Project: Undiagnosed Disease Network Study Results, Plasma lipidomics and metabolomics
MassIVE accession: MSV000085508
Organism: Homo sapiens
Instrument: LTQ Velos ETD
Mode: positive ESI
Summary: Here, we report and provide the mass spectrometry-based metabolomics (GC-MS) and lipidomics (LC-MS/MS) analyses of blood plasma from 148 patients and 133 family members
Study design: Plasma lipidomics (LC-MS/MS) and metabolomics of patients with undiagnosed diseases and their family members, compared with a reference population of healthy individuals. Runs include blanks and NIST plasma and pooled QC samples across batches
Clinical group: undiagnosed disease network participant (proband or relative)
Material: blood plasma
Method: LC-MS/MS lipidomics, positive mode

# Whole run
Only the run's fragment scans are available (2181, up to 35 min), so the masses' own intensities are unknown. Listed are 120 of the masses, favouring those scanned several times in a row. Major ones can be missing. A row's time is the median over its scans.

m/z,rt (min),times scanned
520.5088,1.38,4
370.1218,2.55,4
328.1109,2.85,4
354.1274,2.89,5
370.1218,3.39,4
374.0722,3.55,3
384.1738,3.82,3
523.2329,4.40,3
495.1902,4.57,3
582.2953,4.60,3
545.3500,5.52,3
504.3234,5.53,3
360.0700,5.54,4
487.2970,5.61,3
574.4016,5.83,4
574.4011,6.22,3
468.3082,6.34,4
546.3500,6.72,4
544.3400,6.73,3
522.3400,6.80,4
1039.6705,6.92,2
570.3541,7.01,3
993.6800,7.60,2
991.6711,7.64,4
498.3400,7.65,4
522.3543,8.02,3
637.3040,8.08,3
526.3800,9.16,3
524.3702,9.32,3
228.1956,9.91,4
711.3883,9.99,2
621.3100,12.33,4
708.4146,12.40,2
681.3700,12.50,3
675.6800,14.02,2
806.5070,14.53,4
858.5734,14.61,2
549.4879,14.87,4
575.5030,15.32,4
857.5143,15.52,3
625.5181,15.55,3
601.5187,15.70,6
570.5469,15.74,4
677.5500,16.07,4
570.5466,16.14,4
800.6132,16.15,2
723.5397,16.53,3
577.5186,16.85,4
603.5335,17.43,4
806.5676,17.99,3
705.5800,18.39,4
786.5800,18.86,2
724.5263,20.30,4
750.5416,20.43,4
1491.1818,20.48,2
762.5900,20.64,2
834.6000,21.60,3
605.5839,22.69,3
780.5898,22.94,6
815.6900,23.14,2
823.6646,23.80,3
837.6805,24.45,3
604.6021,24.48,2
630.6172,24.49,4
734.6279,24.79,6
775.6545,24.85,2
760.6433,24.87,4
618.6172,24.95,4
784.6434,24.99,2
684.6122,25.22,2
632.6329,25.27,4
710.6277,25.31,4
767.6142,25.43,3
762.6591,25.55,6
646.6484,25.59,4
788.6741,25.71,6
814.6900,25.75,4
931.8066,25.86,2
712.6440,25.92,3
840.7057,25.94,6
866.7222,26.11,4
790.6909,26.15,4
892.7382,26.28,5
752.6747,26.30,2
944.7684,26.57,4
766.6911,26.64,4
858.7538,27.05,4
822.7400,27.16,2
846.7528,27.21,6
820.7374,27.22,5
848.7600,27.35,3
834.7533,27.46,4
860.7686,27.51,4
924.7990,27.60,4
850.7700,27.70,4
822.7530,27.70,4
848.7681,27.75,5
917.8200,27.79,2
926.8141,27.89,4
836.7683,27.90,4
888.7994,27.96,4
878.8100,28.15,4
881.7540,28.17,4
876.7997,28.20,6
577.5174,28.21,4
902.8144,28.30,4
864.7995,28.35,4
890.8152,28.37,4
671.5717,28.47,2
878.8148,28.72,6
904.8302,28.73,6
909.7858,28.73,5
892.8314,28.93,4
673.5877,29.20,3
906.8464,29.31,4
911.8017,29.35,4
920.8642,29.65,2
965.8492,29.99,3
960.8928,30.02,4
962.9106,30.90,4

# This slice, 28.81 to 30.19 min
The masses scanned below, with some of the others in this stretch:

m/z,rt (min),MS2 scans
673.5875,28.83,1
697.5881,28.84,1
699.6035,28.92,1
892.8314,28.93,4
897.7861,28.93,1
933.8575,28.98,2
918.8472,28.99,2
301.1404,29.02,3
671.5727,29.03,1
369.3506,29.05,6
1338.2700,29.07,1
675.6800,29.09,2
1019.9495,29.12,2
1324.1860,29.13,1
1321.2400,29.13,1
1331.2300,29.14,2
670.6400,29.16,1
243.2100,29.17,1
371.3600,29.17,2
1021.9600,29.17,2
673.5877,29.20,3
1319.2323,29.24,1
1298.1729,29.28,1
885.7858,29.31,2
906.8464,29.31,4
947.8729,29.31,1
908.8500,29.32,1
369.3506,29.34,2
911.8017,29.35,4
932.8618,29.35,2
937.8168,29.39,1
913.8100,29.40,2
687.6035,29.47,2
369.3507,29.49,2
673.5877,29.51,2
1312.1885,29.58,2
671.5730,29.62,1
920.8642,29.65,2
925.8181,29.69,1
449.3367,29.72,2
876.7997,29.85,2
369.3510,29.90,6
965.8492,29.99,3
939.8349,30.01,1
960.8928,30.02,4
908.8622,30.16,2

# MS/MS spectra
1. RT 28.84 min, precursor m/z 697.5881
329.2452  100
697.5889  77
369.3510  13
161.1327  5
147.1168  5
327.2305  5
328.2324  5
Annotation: Ion C47H78NaO2+, likely [M+Na]+ of C47H78O2; structure open. Confidence 0.95. Likely class: Steroids and steroid derivatives.
Annotated peaks:
  147.1168 C11H15+
  161.1327 C12H17+
  329.2452 C20H34NaO2+
  369.3510 C27H45+
  697.5889 C47H78NaO2+ precursor

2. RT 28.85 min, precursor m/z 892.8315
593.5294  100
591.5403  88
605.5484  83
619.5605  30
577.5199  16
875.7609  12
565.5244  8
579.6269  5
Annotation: Ion formula C56H110NO6+; adduct and structure open. A better scan would help confirm this.

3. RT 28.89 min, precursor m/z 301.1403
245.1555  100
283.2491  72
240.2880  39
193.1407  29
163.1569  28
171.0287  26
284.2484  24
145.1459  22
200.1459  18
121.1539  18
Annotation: Best ion formula, uncertain: C16H22NaO4+. A better scan would help confirm this.

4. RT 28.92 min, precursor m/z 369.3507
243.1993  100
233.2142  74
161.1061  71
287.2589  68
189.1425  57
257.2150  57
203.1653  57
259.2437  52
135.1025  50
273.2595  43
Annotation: Ion formula C27H45+; adduct and structure open. A better scan would help confirm this. Some main peaks are unassigned, so the spectrum may be mixed.

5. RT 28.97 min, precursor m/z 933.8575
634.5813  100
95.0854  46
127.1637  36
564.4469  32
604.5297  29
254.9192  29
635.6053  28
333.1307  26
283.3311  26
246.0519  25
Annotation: Best ion formula, uncertain: C58H113N2O6+. A better scan would help confirm this.

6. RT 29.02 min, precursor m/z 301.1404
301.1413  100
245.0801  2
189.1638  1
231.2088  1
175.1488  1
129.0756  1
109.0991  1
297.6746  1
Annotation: Best ion formula, uncertain: C16H22NaO4+.

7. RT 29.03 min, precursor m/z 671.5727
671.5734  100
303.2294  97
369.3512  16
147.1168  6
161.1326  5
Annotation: Level 3: C45H76O2 | [M+Na]+ | CE 18:2 or isomer. Double-bond position and branching are not determined. (cholesteryl ester).
Annotated peaks:
  161.1326 C12H17+
  303.2294 C18H32NaO2+
  369.3512 C27H45+
  671.5734 C45H76NaO2+ precursor

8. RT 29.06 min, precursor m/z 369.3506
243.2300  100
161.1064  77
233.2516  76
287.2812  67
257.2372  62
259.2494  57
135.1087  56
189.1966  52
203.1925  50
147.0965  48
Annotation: Best ion formula, uncertain: C27H45+. A better scan would help confirm this. Some main peaks are unassigned, so the spectrum may be mixed.

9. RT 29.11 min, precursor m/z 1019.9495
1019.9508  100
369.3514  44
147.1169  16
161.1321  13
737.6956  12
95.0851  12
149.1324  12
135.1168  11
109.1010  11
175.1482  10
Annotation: Tentatively CC(C)CCCC(C)C1CCC2C3CC=C4CC(CCCCCCCCC=CCCCCCCCC(=O)OC5CCC6(C)C(=CCC7C6CCC6(C)C(C(C)CCCC(C)C)CCC76)C5)CCC4(C)C3CCC12C or a related isomer (C72H122O2, [M+H]+). A better scan would help confirm this. Confidence 0.61.
Annotated peaks:
  95.0851 C7H11+
  109.1010 C8H13+
  135.1168 C10H15+
  147.1169 C11H15+
  149.1324 C11H17+
  161.1321 C12H17+
  175.1482 C13H19+
  369.3514 C27H45+
  737.6956 C54H89+
  1019.9508 C72H123O2+ precursor

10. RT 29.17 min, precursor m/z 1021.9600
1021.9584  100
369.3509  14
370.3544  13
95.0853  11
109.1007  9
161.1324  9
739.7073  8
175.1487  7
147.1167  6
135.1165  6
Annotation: Best ion formula, uncertain: C72H123O2+. What was isolated is the M+2 isotope of that ion. Confidence 0.57.

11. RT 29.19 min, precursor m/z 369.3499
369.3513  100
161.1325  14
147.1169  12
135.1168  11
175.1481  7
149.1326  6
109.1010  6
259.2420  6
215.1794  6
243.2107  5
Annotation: Ion formula C27H45+; adduct and structure open. Confidence 1.00. Likely class: Steroids and steroid derivatives.
Annotated peaks:
  109.1010 C8H13+
  135.1168 C10H15+
  147.1169 C11H15+
  149.1326 C11H17+
  161.1325 C12H17+
  175.1481 C13H19+
  215.1794 C16H23+
  243.2107 C18H27+
  259.2420 C19H31+
  369.3513 C27H45+ precursor

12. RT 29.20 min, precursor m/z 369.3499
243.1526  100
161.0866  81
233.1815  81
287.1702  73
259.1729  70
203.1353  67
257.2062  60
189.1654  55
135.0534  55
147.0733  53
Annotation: Ion formula C27H45+; adduct and structure open. A better scan would help confirm this. Some main peaks are unassigned, so the spectrum may be mixed.

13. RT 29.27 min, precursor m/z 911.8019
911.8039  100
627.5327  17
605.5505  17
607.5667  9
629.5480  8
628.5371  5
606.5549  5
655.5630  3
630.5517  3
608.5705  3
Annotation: Ion C57H108NaO6+, likely [M+Na]+ of C57H108O6; structure open. Confidence 0.87. Likely class: Glycerolipids.
Annotated peaks:
  607.5667 C39H75O4+
  627.5327 C39H72NaO4+
  655.5630 C41H76NaO4+
  911.8039 C57H108NaO6+ precursor

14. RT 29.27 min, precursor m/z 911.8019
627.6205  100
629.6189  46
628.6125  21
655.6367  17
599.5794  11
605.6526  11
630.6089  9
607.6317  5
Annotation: Ion formula C57H108NaO6+; adduct and structure open. A better scan would help confirm this.

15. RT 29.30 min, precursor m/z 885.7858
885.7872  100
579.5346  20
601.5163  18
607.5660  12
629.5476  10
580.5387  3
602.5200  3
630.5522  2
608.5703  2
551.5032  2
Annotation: Ion C55H106NaO6+, likely [M+Na]+ of C55H106O6; structure open. Confidence 0.99. Likely class: Glycerolipids.
Annotated peaks:
  601.5163 C37H70NaO4+
  629.5476 C39H74NaO4+
  885.7872 C55H106NaO6+ precursor

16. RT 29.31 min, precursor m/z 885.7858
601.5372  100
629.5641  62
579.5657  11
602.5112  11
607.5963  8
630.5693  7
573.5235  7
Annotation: Ion formula C55H106NaO6+; adduct and structure open. A better scan would help confirm this.

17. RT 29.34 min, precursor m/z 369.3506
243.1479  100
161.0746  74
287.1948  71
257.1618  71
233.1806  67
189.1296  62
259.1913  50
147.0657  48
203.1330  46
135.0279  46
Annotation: Ion formula C27H45+; adduct and structure open. A better scan would help confirm this. Some main peaks are unassigned, so the spectrum may be mixed.

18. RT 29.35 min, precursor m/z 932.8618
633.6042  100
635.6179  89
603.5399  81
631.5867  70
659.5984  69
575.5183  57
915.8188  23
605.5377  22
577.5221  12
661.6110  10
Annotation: Ion formula C59H114NO6+; adduct and structure open. Confidence 0.96. Likely class: Glycerolipids.
Annotated peaks:
  605.5377 C38H71NO4+•
  631.5867 C38H79O6+
  659.5984 C43H79O4+
  661.6110 C43H81O4+

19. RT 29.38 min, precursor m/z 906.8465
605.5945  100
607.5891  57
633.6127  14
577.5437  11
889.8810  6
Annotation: Elutes with scan 13, and together they fit one molecule, C57H108O6, as [M+Na]+ there and [M+NH4]+ here. That would make the ion C57H112NO6+.

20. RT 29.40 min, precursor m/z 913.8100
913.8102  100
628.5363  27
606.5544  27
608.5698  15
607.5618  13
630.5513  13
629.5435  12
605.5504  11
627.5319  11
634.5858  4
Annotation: Best ion formula, uncertain: C57H108NaO6+. What was isolated is the M+2 isotope of that ion.

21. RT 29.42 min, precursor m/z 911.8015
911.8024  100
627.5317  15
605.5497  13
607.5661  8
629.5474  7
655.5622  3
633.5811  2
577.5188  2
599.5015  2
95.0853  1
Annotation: Ion C57H108NaO6+, likely [M+Na]+ of C57H108O6; structure open. Confidence 0.85. Likely class: Glycerolipids.
Annotated peaks:
  95.0853 C7H11+
  599.5015 C37H68NaO4+
  627.5317 C39H72NaO4+
  655.5622 C41H76NaO4+
  911.8024 C57H108NaO6+ precursor

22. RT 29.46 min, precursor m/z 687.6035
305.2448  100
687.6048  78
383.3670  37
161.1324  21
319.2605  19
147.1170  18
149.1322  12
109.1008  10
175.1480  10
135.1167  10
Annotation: Likely SE 28:1/18:1, CCCCCCCCC=CCCCCCCCC(=O)OC1CCC2(C)C(=CCC3C2CCC2(C)C(C(C)CCC(C)C(C)C)CCC32)C1 or a close isomer (C46H80O2, [M+Na]+). Confidence 0.80. Likely class: Steroids and steroid derivatives.
Candidates for C46H80O2 [M+Na]+, with the chance of each:
  SE 28:1/18:1, CCCCCCCCC=CCCCCCCCC(=O)OC1CCC2(C)C(=CCC3C2CCC2(C)C(C(C)CCC(C)C(C)C)CCC32)C1 0.30
  CCCCCCCCC=CCCCCCCCC(=O)OC1CCC2(C)C(=CCC3C2CCC2(C)C(C(C)CCCC(C)CC)CCC32)C1 0.03
  none of these 0.67
Annotated peaks:
  109.1008 C8H13+
  135.1167 C10H15+
  147.1170 C11H15+
  149.1322 C11H17+
  161.1324 C12H17+
  175.1480 C13H19+
  305.2448 C18H34NaO2+
  319.2605 C19H36NaO2+
  383.3670 C28H47+
  687.6048 C46H80NaO2+ precursor

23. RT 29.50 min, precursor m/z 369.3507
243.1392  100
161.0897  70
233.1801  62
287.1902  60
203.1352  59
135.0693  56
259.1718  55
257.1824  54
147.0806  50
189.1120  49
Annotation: Ion formula C27H45+; adduct and structure open. A better scan would help confirm this. Some main peaks are unassigned, so the spectrum may be mixed.

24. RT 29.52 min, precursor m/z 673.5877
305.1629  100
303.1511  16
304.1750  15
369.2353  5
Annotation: Ion formula C45H78NaO2+; adduct and structure open. A better scan would help confirm this. Some main peaks are unassigned, so the spectrum may be mixed.

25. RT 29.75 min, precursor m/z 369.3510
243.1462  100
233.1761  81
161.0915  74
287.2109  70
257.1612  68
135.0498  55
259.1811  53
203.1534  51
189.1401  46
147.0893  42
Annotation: Ion formula C27H45+; adduct and structure open. A better scan would help confirm this. Some main peaks are unassigned, so the spectrum may be mixed.

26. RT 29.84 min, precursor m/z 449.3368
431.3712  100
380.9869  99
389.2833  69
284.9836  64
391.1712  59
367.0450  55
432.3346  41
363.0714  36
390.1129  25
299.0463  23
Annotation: Best ion formula, uncertain: C26H45N2O4+. A better scan would help confirm this. Some main peaks are unassigned, so the spectrum may be mixed.

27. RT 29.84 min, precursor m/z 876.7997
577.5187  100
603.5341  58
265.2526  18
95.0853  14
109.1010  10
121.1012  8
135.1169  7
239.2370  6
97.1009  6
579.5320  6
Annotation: triacylglycerol; TG 52:2; C55H102O6; [M+NH4]+. Only the total of carbons and double bonds is known.
Annotated peaks:
  95.0853 C7H11+
  97.1009 C7H13+
  109.1010 C8H13+
  121.1012 C9H13+
  135.1169 C10H15+
  239.2370 C16H31O+
  265.2526 C18H33O+
  577.5187 C37H69O4+
  579.5320 C37H71O4+
  603.5341 C39H71O4+

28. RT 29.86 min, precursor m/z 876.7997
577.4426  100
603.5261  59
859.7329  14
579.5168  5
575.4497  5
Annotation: Best ion formula, uncertain: C55H106NO6+. Some main peaks are unassigned, so the spectrum may be mixed.

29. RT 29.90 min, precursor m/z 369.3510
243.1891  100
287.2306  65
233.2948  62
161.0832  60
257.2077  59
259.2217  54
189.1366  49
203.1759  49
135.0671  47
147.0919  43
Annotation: Best ion formula, uncertain: C27H45+. A better scan would help confirm this. Some main peaks are unassigned, so the spectrum may be mixed.

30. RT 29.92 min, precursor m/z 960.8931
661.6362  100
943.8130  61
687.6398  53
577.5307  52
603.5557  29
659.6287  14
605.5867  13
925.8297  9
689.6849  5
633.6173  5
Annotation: Best ion formula, uncertain: C61H118NO6+. Confidence 0.85.
Annotated peaks:
  603.5557 C36H75O6+
  605.5867 C40H77O3+
  633.6173 C42H81O3+

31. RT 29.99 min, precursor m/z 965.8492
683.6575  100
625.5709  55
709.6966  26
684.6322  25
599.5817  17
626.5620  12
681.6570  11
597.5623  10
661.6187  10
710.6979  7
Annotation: Ion formula C61H114NaO6+; adduct and structure open. A better scan would help confirm this.

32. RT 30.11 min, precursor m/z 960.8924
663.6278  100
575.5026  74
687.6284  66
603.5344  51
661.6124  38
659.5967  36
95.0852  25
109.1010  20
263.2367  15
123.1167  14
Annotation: triacylglycerol; TG 58:2; C61H114O6; [M+NH4]+. Only the total of carbons and double bonds is known.
Annotated peaks:
  95.0852 C7H11+
  109.1010 C8H13+
  123.1167 C9H15+
  263.2367 C18H31O+
  575.5026 C37H67O4+
  603.5344 C39H71O4+
  659.5967 C43H79O4+
  661.6124 C43H81O4+
  663.6278 C43H83O4+
  687.6284 C45H83O4+

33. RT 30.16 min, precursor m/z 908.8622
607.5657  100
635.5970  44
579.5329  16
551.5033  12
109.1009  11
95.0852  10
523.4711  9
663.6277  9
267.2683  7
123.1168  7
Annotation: Level 3: TG 54:0 | C57H110O6 | [M+NH4]+.
Annotated peaks:
  95.0852 C7H11+
  109.1009 C8H13+
  123.1168 C9H15+
  267.2683 C18H35O+
  523.4711 C33H63O4+
  551.5033 C35H67O4+
  579.5329 C37H71O4+
  607.5657 C39H75O4+
  635.5970 C41H79O4+
  663.6277 C43H83O4+

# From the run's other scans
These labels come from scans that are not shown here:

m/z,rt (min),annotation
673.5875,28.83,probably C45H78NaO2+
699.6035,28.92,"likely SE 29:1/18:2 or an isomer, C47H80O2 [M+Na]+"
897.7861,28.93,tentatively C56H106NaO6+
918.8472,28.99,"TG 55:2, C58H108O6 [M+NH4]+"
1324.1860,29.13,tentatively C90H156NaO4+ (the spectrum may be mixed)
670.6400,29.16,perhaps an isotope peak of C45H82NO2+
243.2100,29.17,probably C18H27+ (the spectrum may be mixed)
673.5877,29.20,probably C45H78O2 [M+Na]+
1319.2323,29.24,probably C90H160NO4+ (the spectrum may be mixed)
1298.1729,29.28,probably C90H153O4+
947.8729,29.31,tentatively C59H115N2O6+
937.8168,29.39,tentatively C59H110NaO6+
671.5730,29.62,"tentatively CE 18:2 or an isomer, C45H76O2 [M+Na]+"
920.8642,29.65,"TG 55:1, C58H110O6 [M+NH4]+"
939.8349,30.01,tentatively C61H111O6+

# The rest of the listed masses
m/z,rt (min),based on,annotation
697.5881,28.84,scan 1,probably C47H78O2 [M+Na]+
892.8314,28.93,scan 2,probably C56H110NO6+
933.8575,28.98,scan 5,tentatively C58H113N2O6+
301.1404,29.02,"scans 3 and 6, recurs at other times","tentatively C16H22NaO4+ (perhaps background, or a peak's tail)"
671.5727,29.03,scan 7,"tentatively CE 18:2 or an isomer, C45H76O2 [M+Na]+"
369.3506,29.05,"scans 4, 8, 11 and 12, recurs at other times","probably C27H45+ (the spectrum may be mixed) (perhaps background, or a peak's tail)"
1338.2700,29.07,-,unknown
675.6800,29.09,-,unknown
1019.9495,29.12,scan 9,"tentatively CC(C)CCCC(C)C1CCC2C3CC=C4CC(CCCCCCCCC=CCCCCCCCC(=O)OC5CCC6(C)C(=CCC7C6CCC6(C)C(C(C)CCCC(C)C)CCC76)C5)CCC4(C)C3CCC12C or an isomer, C72H122O2 [M+H]+"
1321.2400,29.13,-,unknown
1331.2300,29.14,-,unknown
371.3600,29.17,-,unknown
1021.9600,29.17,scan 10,perhaps an isotope peak of C72H123O2+
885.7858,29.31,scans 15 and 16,probably C55H106O6 [M+Na]+
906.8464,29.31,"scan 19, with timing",probably [M+NH4]+ of the molecule that gives 911.8017 (C57H108O6)
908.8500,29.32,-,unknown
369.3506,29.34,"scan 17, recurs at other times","probably C27H45+ (the spectrum may be mixed) (perhaps background, or a peak's tail)"
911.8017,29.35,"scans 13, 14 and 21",probably C57H108O6 [M+Na]+
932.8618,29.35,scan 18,C59H114NO6+
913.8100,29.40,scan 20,perhaps an isotope peak of C57H108NaO6+
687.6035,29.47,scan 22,"likely SE 28:1/18:1 or an isomer, C46H80O2 [M+Na]+"
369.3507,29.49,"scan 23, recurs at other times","probably C27H45+ (the spectrum may be mixed) (perhaps background, or a peak's tail)"
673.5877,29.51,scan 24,probably C45H78NaO2+ (the spectrum may be mixed)
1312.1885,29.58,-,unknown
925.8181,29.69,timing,probably [M+Na]+ of the molecule that gives 920.8642 (TG 55:1)
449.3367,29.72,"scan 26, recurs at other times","tentatively C26H45N2O4+ (the spectrum may be mixed) (perhaps background, or a peak's tail)"
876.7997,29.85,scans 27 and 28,"TG 52:2, C55H102O6 [M+NH4]+"
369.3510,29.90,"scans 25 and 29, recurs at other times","probably C27H45+ (the spectrum may be mixed) (perhaps background, or a peak's tail)"
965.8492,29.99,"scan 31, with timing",probably [M+Na]+ of the molecule that gives 960.8928 (TG 58:2)
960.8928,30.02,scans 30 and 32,"TG 58:2, C61H114O6 [M+NH4]+"
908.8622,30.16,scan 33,"TG 54:0, C57H110O6 [M+NH4]+"

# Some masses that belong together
- At 29.35 min, 2 masses probably come from one molecule, C57H108O6: 911.8017 [M+Na]+ and 906.8464 [M+NH4]+.
- At 29.65 min, 2 masses probably come from one molecule, TG 55:1 (C58H110O6): 920.8642 [M+NH4]+ and 925.8181 [M+Na]+.
- At 30.02 min, 2 masses probably come from one molecule, TG 58:2 (C61H114O6): 960.8928 [M+NH4]+ and 965.8492 [M+Na]+.